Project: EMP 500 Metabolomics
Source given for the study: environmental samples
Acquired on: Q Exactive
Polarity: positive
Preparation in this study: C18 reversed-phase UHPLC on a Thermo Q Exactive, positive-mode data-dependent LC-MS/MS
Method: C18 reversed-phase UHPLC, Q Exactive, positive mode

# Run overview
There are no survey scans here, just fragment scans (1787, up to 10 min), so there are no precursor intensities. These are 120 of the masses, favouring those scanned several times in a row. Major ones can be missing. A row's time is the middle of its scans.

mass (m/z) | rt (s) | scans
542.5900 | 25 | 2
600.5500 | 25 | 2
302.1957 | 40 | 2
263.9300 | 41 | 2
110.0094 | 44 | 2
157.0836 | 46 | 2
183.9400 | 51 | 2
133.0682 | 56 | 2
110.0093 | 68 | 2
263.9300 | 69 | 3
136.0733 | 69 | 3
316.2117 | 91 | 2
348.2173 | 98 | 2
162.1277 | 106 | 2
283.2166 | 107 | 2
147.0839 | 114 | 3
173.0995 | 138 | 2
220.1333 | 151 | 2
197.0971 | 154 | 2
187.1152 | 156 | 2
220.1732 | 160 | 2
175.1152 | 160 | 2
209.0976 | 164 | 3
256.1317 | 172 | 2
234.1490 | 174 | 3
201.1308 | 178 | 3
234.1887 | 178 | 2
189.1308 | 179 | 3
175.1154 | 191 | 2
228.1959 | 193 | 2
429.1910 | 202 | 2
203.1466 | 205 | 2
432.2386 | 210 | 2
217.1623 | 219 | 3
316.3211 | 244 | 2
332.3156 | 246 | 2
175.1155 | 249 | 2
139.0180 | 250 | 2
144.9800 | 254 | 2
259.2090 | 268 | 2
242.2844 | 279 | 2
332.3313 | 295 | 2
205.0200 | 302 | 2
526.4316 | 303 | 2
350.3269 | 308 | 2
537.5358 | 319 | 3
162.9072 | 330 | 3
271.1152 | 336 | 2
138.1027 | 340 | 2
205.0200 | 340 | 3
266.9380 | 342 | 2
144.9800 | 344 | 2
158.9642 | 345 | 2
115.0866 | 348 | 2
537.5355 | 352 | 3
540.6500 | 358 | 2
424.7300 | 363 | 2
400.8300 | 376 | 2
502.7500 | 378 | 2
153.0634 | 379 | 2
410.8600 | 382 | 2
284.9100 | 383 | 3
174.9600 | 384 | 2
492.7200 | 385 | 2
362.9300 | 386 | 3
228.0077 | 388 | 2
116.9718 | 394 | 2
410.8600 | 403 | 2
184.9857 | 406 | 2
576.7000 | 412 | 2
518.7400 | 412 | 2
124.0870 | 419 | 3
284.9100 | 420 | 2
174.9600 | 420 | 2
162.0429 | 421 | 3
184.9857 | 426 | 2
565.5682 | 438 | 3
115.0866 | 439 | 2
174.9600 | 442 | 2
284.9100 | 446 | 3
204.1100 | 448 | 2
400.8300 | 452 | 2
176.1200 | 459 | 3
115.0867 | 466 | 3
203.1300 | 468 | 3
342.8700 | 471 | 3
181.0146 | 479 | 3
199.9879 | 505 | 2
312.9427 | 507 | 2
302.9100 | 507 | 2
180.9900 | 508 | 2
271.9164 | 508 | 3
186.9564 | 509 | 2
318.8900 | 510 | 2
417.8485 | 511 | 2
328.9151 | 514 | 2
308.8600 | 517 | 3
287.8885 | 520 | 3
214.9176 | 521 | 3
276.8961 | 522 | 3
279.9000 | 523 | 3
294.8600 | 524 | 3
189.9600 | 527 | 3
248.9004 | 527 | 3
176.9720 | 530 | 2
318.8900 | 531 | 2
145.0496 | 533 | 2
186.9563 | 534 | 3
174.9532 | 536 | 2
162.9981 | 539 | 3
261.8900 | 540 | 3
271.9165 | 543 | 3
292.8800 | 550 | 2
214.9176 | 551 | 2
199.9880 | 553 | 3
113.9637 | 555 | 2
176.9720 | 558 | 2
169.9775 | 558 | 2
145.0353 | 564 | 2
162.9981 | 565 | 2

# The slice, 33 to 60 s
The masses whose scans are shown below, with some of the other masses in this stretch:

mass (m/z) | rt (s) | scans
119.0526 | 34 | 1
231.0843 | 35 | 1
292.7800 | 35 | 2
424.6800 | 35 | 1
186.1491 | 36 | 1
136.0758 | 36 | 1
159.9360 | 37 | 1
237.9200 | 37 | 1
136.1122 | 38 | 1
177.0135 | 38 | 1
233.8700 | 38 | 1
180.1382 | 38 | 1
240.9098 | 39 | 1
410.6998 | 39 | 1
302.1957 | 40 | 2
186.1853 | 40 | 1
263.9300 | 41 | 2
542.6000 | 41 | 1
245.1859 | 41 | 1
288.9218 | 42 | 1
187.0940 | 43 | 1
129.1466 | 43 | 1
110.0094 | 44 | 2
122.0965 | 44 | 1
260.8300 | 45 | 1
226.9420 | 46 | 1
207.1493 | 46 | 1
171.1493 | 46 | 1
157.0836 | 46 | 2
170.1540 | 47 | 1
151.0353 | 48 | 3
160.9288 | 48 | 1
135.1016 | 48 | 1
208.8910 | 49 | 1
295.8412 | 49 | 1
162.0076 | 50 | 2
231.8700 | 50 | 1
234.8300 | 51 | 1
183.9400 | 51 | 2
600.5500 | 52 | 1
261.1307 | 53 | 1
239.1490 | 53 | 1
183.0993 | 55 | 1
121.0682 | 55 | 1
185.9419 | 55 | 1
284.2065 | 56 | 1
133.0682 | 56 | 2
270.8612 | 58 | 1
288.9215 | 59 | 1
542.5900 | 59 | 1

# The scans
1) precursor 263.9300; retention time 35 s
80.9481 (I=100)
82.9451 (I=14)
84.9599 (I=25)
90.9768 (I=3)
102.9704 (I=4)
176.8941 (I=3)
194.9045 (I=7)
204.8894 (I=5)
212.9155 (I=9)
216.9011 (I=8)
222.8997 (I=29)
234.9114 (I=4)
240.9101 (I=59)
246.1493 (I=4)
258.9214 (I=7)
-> Likely inorganic or metal-containing ion.

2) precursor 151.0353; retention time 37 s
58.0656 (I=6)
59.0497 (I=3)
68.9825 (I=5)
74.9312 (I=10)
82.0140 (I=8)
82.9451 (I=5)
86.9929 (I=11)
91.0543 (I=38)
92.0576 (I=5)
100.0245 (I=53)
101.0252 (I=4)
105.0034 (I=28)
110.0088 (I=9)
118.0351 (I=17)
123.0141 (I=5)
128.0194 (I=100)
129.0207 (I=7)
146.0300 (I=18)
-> Probably not a sample metabolite as such: magnesium adduct ion, MgC5H7N2O2+.

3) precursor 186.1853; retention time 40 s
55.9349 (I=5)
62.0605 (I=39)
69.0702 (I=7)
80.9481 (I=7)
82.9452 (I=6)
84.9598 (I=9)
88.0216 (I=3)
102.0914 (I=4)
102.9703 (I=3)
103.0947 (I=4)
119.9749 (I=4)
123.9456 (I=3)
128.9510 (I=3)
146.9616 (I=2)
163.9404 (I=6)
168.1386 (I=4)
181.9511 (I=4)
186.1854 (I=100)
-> Likely formula C11H23NO ([M+H]+, ion C11H24NO+).
Assigned peaks: 186.1854: C11H24NO+ precursor; 102.0914: C5H12NO+; 69.0702: C5H9+; 62.0605: C2H8NO+

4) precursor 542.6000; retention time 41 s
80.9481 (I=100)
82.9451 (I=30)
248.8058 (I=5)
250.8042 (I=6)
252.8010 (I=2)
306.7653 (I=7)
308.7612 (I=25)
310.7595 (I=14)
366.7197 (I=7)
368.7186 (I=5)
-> Likely inorganic or metal-containing ion.

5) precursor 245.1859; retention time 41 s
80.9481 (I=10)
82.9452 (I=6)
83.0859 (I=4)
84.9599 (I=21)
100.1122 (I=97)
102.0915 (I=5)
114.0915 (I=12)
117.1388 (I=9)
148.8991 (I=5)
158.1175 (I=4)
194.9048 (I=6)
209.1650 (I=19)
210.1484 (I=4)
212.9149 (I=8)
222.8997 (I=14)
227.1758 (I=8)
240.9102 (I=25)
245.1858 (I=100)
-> Likely formula C12H24N2O3 ([M+H]+, ion C12H25N2O3+).
Assigned peaks: 245.1858: C12H25N2O3+ precursor; 227.1758: C12H23N2O2+; 210.1484: C12H20NO2+; 209.1650: C12H21N2O+; 117.1388: C6H17N2+; 114.0915: C6H12NO+; 102.0915: C5H12NO+; 100.1122: C6H14N+

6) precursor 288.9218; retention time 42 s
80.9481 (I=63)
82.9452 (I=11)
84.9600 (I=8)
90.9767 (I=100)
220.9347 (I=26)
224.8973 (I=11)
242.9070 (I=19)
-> Likely inorganic or metal-containing ion.

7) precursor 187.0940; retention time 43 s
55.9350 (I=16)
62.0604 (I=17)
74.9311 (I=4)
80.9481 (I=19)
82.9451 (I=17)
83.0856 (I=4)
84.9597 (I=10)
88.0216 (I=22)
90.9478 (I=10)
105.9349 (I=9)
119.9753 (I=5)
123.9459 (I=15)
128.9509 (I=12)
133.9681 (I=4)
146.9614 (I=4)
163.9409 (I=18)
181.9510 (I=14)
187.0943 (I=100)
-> Ion formula probably C7H16NaO4+. Another ion of the same compound would help confirm this.

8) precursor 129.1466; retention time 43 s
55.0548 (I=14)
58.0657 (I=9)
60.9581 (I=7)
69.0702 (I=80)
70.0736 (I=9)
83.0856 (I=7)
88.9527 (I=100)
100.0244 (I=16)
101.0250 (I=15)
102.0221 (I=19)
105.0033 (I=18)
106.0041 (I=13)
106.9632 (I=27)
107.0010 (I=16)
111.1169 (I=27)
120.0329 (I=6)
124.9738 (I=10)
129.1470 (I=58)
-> No confident match or formula.

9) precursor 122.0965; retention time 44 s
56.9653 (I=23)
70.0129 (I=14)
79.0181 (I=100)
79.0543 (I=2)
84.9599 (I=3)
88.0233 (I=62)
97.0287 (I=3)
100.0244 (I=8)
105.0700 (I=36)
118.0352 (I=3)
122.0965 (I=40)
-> Composition C8H12N+; not identified further. A better scan would help confirm this. Much of the strong signal is not assigned to this ion.

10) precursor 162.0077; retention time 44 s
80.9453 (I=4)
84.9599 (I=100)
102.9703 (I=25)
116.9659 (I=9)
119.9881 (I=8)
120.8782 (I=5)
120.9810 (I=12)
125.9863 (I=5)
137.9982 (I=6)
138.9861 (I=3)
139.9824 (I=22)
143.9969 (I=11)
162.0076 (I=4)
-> Likely inorganic or metal-containing ion.

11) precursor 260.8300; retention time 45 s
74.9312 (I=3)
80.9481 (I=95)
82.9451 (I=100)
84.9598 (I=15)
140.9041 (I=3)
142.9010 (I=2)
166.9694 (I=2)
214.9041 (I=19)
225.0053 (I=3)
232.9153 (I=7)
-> Likely inorganic or metal-containing ion.

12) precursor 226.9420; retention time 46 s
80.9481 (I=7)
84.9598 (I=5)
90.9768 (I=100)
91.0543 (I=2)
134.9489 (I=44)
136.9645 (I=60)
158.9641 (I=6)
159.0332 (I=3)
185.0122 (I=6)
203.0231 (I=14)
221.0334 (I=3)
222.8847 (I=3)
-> Likely inorganic or metal-containing ion.

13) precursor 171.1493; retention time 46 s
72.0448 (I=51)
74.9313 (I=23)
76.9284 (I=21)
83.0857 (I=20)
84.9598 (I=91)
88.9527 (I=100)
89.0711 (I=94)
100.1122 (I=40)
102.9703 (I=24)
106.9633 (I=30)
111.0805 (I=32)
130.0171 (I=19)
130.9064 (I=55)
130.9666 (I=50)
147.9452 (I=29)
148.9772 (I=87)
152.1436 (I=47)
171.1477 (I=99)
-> By mass alone: 100.1122 C6H14N+, 89.0711 C3H9N2O+, 83.0857 C6H11+, 72.0448 C3H6NO+.

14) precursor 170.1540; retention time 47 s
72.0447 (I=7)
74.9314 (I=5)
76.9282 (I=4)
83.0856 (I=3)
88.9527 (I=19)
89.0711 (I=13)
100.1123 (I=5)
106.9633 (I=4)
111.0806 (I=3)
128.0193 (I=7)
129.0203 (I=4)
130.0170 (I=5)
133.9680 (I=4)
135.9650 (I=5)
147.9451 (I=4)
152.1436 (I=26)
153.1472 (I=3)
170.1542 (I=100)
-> Likely formula C10H19NO ([M+H]+, ion C10H20NO+).

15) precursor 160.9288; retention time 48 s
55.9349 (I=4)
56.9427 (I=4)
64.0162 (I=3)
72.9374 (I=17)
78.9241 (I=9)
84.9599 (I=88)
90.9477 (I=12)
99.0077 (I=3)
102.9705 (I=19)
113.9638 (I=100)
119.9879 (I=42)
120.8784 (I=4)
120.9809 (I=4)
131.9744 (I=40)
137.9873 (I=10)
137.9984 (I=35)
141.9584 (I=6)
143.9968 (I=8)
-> Likely inorganic or metal-containing ion.

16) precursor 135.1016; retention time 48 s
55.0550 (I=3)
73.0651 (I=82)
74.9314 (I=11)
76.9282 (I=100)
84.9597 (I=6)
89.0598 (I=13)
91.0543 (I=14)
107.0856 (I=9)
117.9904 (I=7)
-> Composition C6H15O3+; not identified further. Much of the strong signal is not assigned to this ion.

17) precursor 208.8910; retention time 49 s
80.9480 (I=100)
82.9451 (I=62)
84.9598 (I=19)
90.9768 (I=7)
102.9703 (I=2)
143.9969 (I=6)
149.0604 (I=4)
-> Likely inorganic or metal-containing ion.

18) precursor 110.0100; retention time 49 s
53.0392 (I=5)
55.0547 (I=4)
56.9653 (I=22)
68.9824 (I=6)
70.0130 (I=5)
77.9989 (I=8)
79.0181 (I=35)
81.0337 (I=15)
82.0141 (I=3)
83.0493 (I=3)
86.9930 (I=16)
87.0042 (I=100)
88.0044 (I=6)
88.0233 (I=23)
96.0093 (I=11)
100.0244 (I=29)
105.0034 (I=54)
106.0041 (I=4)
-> Probably not a sample metabolite as such: magnesium adduct ion, MgC3H4NO2+.

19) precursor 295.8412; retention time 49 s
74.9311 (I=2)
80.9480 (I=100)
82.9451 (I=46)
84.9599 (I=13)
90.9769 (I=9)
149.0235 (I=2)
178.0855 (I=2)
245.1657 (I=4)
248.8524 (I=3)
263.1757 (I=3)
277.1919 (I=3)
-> Likely inorganic or metal-containing ion.

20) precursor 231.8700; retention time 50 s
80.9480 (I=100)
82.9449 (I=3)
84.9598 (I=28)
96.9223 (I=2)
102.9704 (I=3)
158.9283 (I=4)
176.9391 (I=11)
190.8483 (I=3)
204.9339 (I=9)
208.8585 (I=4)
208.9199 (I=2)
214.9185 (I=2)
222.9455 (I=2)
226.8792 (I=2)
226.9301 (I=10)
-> Likely inorganic or metal-containing ion.

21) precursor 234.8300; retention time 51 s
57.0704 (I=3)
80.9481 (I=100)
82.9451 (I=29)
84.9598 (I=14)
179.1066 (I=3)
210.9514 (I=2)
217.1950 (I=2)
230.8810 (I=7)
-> Likely inorganic or metal-containing ion.

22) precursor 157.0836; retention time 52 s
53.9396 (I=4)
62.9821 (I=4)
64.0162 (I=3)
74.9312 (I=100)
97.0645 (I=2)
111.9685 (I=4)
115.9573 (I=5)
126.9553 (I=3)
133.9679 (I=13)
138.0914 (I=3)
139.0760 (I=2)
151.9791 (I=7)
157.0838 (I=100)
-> Ion formula probably C6H14NaO3+. A better scan would help confirm this. Much of the strong signal is not assigned to this ion.

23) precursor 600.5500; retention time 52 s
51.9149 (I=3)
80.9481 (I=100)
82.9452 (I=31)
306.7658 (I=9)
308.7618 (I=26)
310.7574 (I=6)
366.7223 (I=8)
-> Likely inorganic or metal-containing ion.

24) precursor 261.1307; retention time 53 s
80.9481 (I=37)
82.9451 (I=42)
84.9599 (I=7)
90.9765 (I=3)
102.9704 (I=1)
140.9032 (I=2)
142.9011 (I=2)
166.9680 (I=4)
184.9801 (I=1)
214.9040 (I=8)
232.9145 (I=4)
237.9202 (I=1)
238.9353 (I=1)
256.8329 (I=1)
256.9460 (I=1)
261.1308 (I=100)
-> Likely inorganic or metal-containing ion.

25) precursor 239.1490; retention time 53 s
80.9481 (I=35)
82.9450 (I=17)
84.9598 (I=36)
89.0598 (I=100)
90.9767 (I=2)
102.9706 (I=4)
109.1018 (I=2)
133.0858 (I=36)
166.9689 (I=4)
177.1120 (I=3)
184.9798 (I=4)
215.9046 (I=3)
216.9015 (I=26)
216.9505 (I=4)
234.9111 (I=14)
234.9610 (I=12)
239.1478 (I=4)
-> Composition C10H23O6+; not identified further. A better scan would help confirm this.

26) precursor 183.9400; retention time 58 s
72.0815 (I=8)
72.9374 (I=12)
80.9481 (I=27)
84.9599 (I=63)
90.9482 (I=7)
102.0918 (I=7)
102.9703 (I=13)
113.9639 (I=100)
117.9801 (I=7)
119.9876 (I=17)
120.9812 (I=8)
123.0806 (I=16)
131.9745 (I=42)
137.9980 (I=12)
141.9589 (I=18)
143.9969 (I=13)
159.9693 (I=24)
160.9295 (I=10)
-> Likely inorganic or metal-containing ion.

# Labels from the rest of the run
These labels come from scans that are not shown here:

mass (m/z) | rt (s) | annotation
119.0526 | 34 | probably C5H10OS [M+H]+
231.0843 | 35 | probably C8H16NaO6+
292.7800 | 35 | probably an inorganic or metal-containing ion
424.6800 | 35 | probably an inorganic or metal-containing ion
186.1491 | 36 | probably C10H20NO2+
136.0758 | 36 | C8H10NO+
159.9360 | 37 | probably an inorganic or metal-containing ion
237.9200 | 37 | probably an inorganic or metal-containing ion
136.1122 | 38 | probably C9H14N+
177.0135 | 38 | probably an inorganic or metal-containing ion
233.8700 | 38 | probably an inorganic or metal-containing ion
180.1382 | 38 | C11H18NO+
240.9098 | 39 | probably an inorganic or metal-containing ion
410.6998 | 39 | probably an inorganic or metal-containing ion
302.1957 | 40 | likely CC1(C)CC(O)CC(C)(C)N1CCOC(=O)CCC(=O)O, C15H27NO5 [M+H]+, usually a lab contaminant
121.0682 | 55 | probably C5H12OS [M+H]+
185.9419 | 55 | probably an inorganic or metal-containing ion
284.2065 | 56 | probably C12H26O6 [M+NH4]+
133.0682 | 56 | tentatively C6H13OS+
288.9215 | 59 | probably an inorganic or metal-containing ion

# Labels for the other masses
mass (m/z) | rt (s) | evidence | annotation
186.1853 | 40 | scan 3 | probably C11H23NO [M+H]+
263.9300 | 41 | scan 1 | probably an inorganic or metal-containing ion
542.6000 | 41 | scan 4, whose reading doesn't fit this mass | unknown
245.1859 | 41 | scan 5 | probably C12H24N2O3 [M+H]+
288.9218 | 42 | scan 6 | probably an inorganic or metal-containing ion
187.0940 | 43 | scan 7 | tentatively C7H16NaO4+
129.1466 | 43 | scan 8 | unknown
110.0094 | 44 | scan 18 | probably a magnesium adduct ion
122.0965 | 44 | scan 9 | probably C8H12N+ (the spectrum may be mixed)
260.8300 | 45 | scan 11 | probably an inorganic or metal-containing ion
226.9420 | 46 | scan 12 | probably an inorganic or metal-containing ion
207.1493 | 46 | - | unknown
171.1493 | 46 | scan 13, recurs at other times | unknown (perhaps background, or a peak's tail)
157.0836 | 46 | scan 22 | tentatively C6H14NaO3+ (the spectrum may be mixed)
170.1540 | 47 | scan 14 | probably C10H19NO [M+H]+
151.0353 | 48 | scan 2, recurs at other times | probably a magnesium adduct ion (perhaps background, or a peak's tail)
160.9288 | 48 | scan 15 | probably an inorganic or metal-containing ion
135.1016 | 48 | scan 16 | probably C6H15O3+ (the spectrum may be mixed)
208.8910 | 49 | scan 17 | probably an inorganic or metal-containing ion
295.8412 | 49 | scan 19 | probably an inorganic or metal-containing ion
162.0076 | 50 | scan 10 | probably an inorganic or metal-containing ion
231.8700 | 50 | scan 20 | probably an inorganic or metal-containing ion
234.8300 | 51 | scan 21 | probably an inorganic or metal-containing ion
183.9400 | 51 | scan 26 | probably an inorganic or metal-containing ion
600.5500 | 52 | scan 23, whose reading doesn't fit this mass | unknown
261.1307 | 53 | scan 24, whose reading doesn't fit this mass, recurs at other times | unknown (perhaps background, or a peak's tail)
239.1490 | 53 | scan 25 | probably C10H23O6+
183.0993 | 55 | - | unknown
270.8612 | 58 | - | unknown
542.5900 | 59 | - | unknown